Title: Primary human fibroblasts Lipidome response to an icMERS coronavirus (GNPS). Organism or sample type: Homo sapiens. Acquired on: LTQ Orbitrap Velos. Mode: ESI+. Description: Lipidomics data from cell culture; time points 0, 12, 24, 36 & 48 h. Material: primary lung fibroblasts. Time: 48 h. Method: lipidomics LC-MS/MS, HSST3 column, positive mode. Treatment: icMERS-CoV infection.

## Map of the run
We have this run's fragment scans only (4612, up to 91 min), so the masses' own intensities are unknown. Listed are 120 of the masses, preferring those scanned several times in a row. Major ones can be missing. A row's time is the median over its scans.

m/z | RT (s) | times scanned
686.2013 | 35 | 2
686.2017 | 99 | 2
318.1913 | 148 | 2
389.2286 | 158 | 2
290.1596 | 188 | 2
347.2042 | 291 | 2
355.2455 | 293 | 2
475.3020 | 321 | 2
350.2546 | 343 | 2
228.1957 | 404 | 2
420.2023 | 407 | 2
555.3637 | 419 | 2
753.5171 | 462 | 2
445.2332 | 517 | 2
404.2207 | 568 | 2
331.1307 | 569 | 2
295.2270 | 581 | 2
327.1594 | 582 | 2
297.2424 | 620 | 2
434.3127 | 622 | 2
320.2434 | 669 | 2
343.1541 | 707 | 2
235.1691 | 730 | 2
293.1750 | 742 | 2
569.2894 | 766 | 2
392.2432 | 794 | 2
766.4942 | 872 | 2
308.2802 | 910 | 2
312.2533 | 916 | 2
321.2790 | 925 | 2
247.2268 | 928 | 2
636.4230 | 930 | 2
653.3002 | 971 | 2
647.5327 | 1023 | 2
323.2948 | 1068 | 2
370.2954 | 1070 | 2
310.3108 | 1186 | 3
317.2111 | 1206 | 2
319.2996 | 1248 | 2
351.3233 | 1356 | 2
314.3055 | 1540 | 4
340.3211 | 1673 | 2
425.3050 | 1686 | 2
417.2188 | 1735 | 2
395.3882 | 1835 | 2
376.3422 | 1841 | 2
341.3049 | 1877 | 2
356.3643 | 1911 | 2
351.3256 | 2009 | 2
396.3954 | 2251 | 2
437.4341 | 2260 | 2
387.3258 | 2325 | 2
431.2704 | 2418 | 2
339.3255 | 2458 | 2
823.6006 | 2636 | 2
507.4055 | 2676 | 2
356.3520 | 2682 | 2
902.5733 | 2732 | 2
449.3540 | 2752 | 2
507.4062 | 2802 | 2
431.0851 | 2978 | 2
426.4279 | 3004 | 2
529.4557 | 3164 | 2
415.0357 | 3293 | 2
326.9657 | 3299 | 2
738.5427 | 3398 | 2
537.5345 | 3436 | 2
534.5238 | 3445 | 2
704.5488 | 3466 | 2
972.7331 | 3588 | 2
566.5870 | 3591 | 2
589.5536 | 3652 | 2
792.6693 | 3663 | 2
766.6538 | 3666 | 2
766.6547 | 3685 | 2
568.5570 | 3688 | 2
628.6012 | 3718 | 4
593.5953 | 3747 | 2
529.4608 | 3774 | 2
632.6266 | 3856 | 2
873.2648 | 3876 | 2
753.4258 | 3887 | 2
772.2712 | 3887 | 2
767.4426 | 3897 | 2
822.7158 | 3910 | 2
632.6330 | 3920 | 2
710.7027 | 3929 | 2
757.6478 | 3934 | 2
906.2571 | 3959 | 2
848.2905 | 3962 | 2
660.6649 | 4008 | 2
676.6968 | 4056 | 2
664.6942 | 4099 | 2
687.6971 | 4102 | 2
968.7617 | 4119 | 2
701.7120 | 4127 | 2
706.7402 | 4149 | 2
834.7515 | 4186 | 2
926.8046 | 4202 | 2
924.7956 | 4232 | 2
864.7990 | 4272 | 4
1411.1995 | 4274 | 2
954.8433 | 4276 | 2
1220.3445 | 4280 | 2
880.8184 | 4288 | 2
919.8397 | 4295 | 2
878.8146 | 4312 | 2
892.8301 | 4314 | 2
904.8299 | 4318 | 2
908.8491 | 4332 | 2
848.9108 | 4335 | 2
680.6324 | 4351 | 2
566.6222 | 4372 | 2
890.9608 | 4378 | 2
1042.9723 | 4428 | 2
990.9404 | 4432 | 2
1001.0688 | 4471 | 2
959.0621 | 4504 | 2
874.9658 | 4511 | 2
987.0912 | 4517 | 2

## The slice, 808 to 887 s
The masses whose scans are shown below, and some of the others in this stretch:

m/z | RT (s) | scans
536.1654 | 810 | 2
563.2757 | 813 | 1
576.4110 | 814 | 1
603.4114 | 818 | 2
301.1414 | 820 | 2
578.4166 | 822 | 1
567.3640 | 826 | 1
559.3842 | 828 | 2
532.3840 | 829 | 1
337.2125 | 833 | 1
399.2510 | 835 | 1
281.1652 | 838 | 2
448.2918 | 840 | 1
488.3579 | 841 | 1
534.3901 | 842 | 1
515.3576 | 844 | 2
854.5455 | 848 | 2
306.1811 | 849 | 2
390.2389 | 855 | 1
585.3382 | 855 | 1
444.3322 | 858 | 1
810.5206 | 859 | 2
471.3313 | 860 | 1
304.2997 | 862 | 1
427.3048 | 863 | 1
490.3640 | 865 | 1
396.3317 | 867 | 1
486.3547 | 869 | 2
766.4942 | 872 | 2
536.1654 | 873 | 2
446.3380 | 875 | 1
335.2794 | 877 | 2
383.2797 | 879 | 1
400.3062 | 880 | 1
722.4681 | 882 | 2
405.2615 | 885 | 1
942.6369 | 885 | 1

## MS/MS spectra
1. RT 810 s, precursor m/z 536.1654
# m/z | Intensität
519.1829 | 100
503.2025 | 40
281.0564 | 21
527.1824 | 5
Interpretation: Likely siloxane background ion. A better scan would help confirm this.

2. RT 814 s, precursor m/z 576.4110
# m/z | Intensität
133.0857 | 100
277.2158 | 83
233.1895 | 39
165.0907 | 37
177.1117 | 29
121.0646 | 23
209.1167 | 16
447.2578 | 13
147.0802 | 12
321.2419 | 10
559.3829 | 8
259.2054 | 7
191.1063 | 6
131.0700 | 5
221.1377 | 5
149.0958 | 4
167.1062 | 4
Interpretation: [M+NH4]+ of C30H54O9; a weak lead is Anapoe-X-114, CC(C)(C)CC(C)(C)c1ccc(OCCOCCOCCOCCOCCOCCOCCOCCO)cc1 or something close to it.
Structure candidates for C30H54O9 [M+NH4]+, most likely first: Anapoe-X-114, CC(C)(C)CC(C)(C)c1ccc(OCCOCCOCCOCCOCCOCCOCCOCCO)cc1, p=0.36 | none of these, p=0.64
Assigned peaks: 121.0646 C8H9O+ | 131.0700 C6H11O3+ | 133.0857 C6H13O3+ | 147.0802 C10H11O+ | 149.0958 C10H13O+ | 165.0907 C10H13O2+ | 167.1062 C10H15O2+ | 177.1117 C8H17O4+ | 191.1063 C12H15O2+ | 209.1167 C12H17O3+ | 221.1377 C10H21O5+ | 233.1895 C16H25O+ | 259.2054 C18H27O+ | 277.2158 C18H29O2+ | 447.2578 C22H39O9+ | 559.3829 C30H55O9+

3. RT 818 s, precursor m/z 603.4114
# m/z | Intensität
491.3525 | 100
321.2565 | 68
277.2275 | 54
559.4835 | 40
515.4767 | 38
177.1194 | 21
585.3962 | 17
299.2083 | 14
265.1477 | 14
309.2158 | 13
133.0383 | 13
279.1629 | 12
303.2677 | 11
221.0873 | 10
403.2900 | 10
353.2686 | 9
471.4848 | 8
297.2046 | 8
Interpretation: Tentative composition C32H59O10+. A better scan would help confirm this. Some main peaks are unassigned, so the spectrum may be mixed.

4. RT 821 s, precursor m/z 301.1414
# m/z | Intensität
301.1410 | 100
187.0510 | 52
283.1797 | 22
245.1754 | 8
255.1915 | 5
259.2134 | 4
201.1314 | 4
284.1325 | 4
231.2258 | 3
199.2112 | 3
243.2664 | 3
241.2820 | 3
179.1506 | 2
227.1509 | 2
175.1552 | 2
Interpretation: C16H22NaO4+; most likely C16H22O4 as [M+Na]+. No structure assigned. A better scan would help confirm this.
Structure candidates for C16H22O4 [M+Na]+, most likely first: Diisobutyl phthalate, CC(C)COC(=O)c1ccccc1C(=O)OCC(C)C, p=0.30 | Dibutyl terephthalate, CCCCOC(=O)c1ccc(C(=O)OCCCC)cc1, p=0.07 | bis(2-methylpropyl) benzene-1,4-dicarboxylate, CC(C)COC(=O)c1ccc(C(=O)OCC(C)C)cc1, p=0.04 | none of these, p=0.59

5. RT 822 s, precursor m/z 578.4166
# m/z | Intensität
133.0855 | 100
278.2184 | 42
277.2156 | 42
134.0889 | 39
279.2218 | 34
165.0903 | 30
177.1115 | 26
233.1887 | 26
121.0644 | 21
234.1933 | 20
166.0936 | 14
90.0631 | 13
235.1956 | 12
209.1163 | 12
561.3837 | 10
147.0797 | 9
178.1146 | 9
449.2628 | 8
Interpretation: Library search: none. No formula scored well.

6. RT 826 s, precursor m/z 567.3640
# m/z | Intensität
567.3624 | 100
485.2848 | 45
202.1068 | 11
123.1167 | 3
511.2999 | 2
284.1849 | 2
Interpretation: C30H51N2O8+; most likely C30H50N2O8 as [M+H]+. No structure assigned.
Assigned peaks: 123.1167 C9H15+ | 202.1068 C9H16NO4+ | 284.1849 C15H26NO4+ | 511.2999 C26H43N2O8+ | 567.3624 C30H51N2O8+ (precursor)

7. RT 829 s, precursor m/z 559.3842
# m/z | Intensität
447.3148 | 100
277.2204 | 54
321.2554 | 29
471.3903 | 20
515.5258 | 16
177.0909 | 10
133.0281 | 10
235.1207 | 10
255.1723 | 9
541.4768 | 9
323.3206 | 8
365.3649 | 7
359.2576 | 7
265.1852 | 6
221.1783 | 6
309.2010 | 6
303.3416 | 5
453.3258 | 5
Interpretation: The ion is C30H55O9+. A better scan would help confirm this.

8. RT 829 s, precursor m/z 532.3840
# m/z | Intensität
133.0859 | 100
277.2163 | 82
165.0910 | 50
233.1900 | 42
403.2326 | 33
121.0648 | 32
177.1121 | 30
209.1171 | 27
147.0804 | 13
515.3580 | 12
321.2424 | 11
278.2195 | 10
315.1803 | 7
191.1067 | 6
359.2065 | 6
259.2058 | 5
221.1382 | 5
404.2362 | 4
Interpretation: [M+NH4]+ of C28H50O8; a weak lead is CC(C)(C)CC(C)(C)c1ccc(OCCOCCOCCOCCOCCOCCOCCO)cc1 or something close to it. Likely class: Benzene and substituted derivatives.
Structure candidates for C28H50O8 [M+NH4]+, most likely first: CC(C)(C)CC(C)(C)c1ccc(OCCOCCOCCOCCOCCOCCOCCO)cc1, p=0.44 | none of these, p=0.56
Assigned peaks: 121.0648 C8H9O+ | 147.0804 C10H11O+ | 165.0910 C10H13O2+ | 191.1067 C12H15O2+ | 209.1171 C12H17O3+ | 233.1900 C16H25O+ | 259.2058 C18H27O+ | 277.2163 C18H29O2+ | 315.1803 C16H27O6+ | 359.2065 C18H31O7+ | 403.2326 C20H35O8+ | 515.3580 C28H51O8+

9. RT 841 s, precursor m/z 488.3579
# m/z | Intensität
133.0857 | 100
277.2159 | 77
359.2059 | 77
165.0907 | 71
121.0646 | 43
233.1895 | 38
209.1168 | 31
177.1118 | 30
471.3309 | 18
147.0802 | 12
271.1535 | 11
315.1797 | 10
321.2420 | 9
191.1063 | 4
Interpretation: [M+NH4]+ of C26H46O7; a weak lead is CC(C)(C)CC(C)(C)c1ccc(OCCOCCOCCOCCOCCOCCO)cc1 or something close to it. Likely class: Benzene and substituted derivatives.
Structure candidates for C26H46O7 [M+NH4]+, most likely first: CC(C)(C)CC(C)(C)c1ccc(OCCOCCOCCOCCOCCOCCO)cc1, p=0.42 | none of these, p=0.58
Assigned peaks: 121.0646 C8H9O+ | 147.0802 C10H11O+ | 165.0907 C10H13O2+ | 191.1063 C12H15O2+ | 209.1168 C12H17O3+ | 233.1895 C16H25O+ | 271.1535 C14H23O5+ | 315.1797 C16H27O6+ | 359.2059 C18H31O7+ | 471.3309 C26H47O7+

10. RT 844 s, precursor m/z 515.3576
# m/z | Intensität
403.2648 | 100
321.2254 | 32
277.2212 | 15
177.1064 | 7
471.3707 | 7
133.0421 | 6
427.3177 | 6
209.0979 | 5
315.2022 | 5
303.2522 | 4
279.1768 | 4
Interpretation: The ion is C28H51O8+. A better scan would help confirm this. Some main peaks are unassigned, so the spectrum may be mixed.

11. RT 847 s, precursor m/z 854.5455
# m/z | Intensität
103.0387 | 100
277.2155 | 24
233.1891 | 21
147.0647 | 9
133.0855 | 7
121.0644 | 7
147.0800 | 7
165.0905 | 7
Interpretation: [M+NH4]+ of C42H76O16; a weak lead is CCCCCCCCc1ccc(OCCOCCOCCOCCOCCOCCOCCOCCOCCOCCOCCOCCOCCOCC(=O)O)cc1 or something close to it.
Assigned peaks: 103.0387 C4H7O3+ | 121.0644 C8H9O+ | 133.0855 C6H13O3+ | 147.0647 C6H11O4+ | 147.0800 C10H11O+ | 165.0905 C10H13O2+ | 233.1891 C16H25O+ | 277.2155 C18H29O2+

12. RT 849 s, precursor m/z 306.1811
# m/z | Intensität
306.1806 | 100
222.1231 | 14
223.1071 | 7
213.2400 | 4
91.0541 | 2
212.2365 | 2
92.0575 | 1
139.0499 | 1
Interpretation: Tentative composition C16H24N3O3+. A better scan would help confirm this.
Assigned peaks: 91.0541 C7H7+ | 139.0499 C6H7N2O2+ | 222.1231 C11H16N3O2+ | 223.1071 C11H15N2O3+ | 306.1806 C16H24N3O3+ (precursor)

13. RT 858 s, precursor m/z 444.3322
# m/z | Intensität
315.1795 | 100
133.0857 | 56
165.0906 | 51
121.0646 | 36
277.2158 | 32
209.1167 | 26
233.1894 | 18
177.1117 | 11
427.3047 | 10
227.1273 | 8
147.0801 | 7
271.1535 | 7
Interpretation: [M+NH4]+ of C24H42O6; best candidate, uncertain: CC(C)(C)CC(C)(C)c1ccc(OCCOCCOCCOCCOCCO)cc1.
Structure candidates for C24H42O6 [M+NH4]+, most likely first: CC(C)(C)CC(C)(C)c1ccc(OCCOCCOCCOCCOCCO)cc1, p=0.58 | CCCCCC(C)(C)c1ccc(OCCOCCOCCOCCOCCO)cc1, p=0.04 | none of these, p=0.38
Assigned peaks: 121.0646 C8H9O+ | 147.0801 C10H11O+ | 165.0906 C10H13O2+ | 209.1167 C12H17O3+ | 227.1273 C12H19O4+ | 233.1894 C16H25O+ | 271.1535 C14H23O5+ | 315.1795 C16H27O6+ | 427.3047 C24H43O6+

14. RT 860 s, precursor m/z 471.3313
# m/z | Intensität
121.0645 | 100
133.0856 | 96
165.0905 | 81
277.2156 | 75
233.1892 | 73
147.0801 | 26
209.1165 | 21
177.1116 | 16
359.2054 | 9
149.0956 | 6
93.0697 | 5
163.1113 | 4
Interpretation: [M+H]+ of C26H46O7; a weak lead is CC(C)(C)CC(C)(C)c1ccc(OCCOCCOCCOCCOCCOCCO)cc1 or something close to it. Likely class: Benzene and substituted derivatives.
Structure candidates for C26H46O7 [M+H]+, most likely first: CC(C)(C)CC(C)(C)c1ccc(OCCOCCOCCOCCOCCOCCO)cc1, p=0.48 | none of these, p=0.52
Assigned peaks: 93.0697 C7H9+ | 121.0645 C8H9O+ | 147.0801 C10H11O+ | 149.0956 C10H13O+ | 163.1113 C11H15O+ | 165.0905 C10H13O2+ | 209.1165 C12H17O3+ | 233.1892 C16H25O+ | 277.2156 C18H29O2+ | 359.2054 C18H31O7+

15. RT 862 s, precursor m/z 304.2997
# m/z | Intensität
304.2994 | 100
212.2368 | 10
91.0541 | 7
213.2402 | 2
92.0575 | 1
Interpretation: [M]+ of C21H38N; a weak lead is Benzododecinium, CCCCCCCCCCCC[N+](C)(C)Cc1ccccc1 or something close to it. Likely class: Benzene and substituted derivatives.
Assigned peaks: 91.0541 C7H7+ | 212.2368 C14H30N+ | 304.2994 C21H38N+ (precursor)

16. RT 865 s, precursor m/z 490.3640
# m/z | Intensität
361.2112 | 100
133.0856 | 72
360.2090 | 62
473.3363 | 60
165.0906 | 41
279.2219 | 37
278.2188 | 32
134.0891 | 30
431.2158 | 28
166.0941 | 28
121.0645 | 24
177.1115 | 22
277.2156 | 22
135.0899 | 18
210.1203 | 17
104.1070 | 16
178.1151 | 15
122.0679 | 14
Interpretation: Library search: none. No formula scored well. Neutral losses: NH3 to 473.3363. By mass alone: 104.1070 C5H14NO+. Commonly read as 104.1070 (choline), though other structures fit.

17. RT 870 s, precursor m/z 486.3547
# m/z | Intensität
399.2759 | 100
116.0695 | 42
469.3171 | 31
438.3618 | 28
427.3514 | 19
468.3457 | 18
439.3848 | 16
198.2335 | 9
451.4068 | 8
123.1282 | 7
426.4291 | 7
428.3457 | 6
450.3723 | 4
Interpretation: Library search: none. Tentative formulas, best first: C25H48N3O6+, score 0.09. Neutral losses: H2O to 468.3457. By mass alone: 116.0695 C5H10NO2+.

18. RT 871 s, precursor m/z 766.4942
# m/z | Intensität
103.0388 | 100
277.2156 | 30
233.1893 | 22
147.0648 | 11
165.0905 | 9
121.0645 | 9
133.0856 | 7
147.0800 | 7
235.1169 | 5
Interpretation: [M+NH4]+ of C38H68O14; a weak lead is CCCCCCCCc1ccc(OCCOCCOCCOCCOCCOCCOCCOCCOCCOCCOCCOCC(=O)O)cc1 or something close to it.
Structure candidates for C38H68O14 [M+NH4]+, most likely first: CCCCCCCCc1ccc(OCCOCCOCCOCCOCCOCCOCCOCCOCCOCCOCCOCC(=O)O)cc1, p=0.20 | CC(C)(C)CC(C)(C)c1ccc(OCCOCCOCCOCCOCCOCCOCCOCCOCCOCCOCCOCC(=O)O)cc1 (in silico), p=0.13 | none of these, p=0.67
Assigned peaks: 103.0388 C4H7O3+ | 121.0645 C8H9O+ | 133.0856 C6H13O3+ | 147.0648 C6H11O4+ | 147.0800 C10H11O+ | 165.0905 C10H13O2+ | 233.1893 C16H25O+ | 235.1169 C10H19O6+ | 277.2156 C18H29O2+

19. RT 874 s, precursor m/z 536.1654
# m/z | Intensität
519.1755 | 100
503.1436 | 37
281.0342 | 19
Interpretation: Likely siloxane background ion. A better scan would help confirm this.

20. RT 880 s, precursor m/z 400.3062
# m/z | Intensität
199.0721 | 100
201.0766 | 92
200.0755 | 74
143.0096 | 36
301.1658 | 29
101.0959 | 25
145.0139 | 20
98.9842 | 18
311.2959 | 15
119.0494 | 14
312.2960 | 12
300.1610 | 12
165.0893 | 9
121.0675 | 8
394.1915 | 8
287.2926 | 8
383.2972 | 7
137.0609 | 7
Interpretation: Tentative composition C22H42NO5+. A better scan would help confirm this. Some main peaks are unassigned, so the spectrum may be mixed.

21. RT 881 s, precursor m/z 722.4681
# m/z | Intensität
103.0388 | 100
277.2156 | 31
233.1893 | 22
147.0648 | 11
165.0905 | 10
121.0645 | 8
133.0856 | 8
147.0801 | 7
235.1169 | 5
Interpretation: [M+NH4]+ of C36H64O13; a weak lead is CCCCCCCCc1ccc(OCCOCCOCCOCCOCCOCCOCCOCCOCCOCCOCC(=O)O)cc1 or something close to it.
Assigned peaks: 103.0388 C4H7O3+ | 121.0645 C8H9O+ | 133.0856 C6H13O3+ | 147.0648 C6H11O4+ | 147.0801 C10H11O+ | 165.0905 C10H13O2+ | 233.1893 C16H25O+ | 235.1169 C10H19O6+ | 277.2156 C18H29O2+

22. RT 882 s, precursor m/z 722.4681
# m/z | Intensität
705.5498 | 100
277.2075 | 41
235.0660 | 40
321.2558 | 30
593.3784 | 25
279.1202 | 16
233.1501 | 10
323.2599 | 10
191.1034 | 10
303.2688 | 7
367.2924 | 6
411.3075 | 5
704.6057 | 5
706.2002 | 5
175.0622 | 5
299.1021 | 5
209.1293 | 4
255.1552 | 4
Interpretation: The ion is C36H68NO13+. A better scan would help confirm this. Some main peaks are unassigned, so the spectrum may be mixed.

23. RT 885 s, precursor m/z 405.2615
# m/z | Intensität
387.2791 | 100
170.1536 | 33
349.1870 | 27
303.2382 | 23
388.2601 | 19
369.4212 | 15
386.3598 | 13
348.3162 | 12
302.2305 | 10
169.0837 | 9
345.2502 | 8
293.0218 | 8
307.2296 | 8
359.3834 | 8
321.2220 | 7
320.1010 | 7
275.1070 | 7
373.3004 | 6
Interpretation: Tentative composition C22H38NaO5+. Another ion of the same compound would help confirm this.

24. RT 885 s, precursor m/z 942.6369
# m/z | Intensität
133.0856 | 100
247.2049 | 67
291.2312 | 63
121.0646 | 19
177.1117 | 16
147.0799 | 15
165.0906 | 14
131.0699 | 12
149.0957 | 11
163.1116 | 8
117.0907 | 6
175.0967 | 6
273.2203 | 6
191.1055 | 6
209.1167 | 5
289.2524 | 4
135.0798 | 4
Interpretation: [M+NH4]+ of C47H88O17; a weak lead is CCCCCCCCCc1ccc(OCCOCCOCCOCCOCCOCCOCCOCCOCCOCCOCCOCCOCCOCCOCCOCCO)cc1 or something close to it.
Structure candidates for C47H88O17 [M+NH4]+, most likely first: CCCCCCCCCc1ccc(OCCOCCOCCOCCOCCOCCOCCOCCOCCOCCOCCOCCOCCOCCOCCOCCO)cc1, p=0.19 | CCCCCC(C)(CC)c1ccc(OCCOCCOCCOCCOCCOCCOCCOCCOCCOCCOCCOCCOCCOCCOCCOCCO)cc1, p=0.05 | CCCCCCC(C)(C)c1ccc(OCCOCCOCCOCCOCCOCCOCCOCCOCCOCCOCCOCCOCCOCCOCCOCCO)cc1, p=0.04 | CCCC(C)(CC(C)C)c1ccc(OCCOCCOCCOCCOCCOCCOCCOCCOCCOCCOCCOCCOCCOCCOCCOCCO)cc1, p=0.03 | none of these, p=0.69
Assigned peaks: 117.0907 C6H13O2+ | 121.0646 C8H9O+ | 131.0699 C6H11O3+ | 133.0856 C6H13O3+ | 135.0798 C9H11O+ | 147.0799 C10H11O+ | 149.0957 C10H13O+ | 163.1116 C11H15O+ | 165.0906 C10H13O2+ | 175.0967 C8H15O4+ | 177.1117 C8H17O4+ | 191.1055 C12H15O2+ | 209.1167 C12H17O3+ | 247.2049 C17H27O+ | 273.2203 C19H29O+ | 289.2524 C20H33O+ | 291.2312 C19H31O2+

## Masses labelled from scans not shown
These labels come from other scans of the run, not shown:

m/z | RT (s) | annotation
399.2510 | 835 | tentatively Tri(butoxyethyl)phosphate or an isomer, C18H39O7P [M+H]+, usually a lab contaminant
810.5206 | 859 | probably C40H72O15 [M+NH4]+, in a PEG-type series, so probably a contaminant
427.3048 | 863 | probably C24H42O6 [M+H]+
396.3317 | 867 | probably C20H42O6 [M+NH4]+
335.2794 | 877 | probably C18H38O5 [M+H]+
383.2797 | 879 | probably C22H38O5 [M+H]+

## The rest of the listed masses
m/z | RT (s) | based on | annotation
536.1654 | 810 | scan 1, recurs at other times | probably a siloxane background ion (perhaps background, or a peak's tail)
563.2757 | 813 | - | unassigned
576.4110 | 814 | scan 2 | tentatively Anapoe-X-114 or an isomer, C30H54O9 [M+NH4]+, usually a lab contaminant
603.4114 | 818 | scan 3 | tentatively C32H59O10+ (the spectrum may be mixed)
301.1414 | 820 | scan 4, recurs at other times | probably C16H22O4 [M+Na]+ (perhaps background, or a peak's tail)
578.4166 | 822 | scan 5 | unassigned
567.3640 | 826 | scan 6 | probably C30H50N2O8 [M+H]+
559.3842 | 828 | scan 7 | probably C30H55O9+
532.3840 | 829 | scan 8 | tentatively CC(C)(C)CC(C)(C)c1ccc(OCCOCCOCCOCCOCCOCCOCCO)cc1 or an isomer, C28H50O8 [M+NH4]+, usually a lab contaminant
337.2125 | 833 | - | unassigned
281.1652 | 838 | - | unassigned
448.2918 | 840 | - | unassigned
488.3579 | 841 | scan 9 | tentatively CC(C)(C)CC(C)(C)c1ccc(OCCOCCOCCOCCOCCOCCO)cc1 or an isomer, C26H46O7 [M+NH4]+, usually a lab contaminant
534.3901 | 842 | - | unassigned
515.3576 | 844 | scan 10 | probably C28H51O8+ (the spectrum may be mixed)
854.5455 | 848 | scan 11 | tentatively CCCCCCCCc1ccc(OCCOCCOCCOCCOCCOCCOCCOCCOCCOCCOCCOCCOCCOCC(=O)O)cc1 or an isomer, C42H76O16 [M+NH4]+, usually a lab contaminant
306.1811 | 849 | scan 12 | tentatively C16H24N3O3+
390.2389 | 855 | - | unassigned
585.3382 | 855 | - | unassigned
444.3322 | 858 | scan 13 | tentatively CC(C)(C)CC(C)(C)c1ccc(OCCOCCOCCOCCOCCO)cc1, C24H42O6 [M+NH4]+, usually a lab contaminant
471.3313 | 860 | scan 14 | tentatively CC(C)(C)CC(C)(C)c1ccc(OCCOCCOCCOCCOCCOCCO)cc1 or an isomer, C26H46O7 [M+H]+, usually a lab contaminant
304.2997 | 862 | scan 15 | tentatively Benzododecinium or an isomer, C21H38N [M]+, usually a lab contaminant
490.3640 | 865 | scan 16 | unassigned
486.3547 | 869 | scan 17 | unassigned
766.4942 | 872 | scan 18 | tentatively CCCCCCCCc1ccc(OCCOCCOCCOCCOCCOCCOCCOCCOCCOCCOCCOCC(=O)O)cc1 or an isomer, C38H68O14 [M+NH4]+, usually a lab contaminant
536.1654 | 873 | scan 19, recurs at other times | probably a siloxane background ion (perhaps background, or a peak's tail)
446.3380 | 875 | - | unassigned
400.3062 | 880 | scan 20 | tentatively C22H42NO5+ (the spectrum may be mixed), in a PEG-type series, so probably a contaminant
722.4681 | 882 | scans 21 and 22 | tentatively CCCCCCCCc1ccc(OCCOCCOCCOCCOCCOCCOCCOCCOCCOCCOCC(=O)O)cc1 or an isomer, C36H64O13 [M+NH4]+, usually a lab contaminant
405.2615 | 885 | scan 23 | tentatively C22H38NaO5+
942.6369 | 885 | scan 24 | tentatively CCCCCCCCCc1ccc(OCCOCCOCCOCCOCCOCCOCCOCCOCCOCCOCCOCCOCCOCCOCCOCCO)cc1 or an isomer, C47H88O17 [M+NH4]+, usually a lab contaminant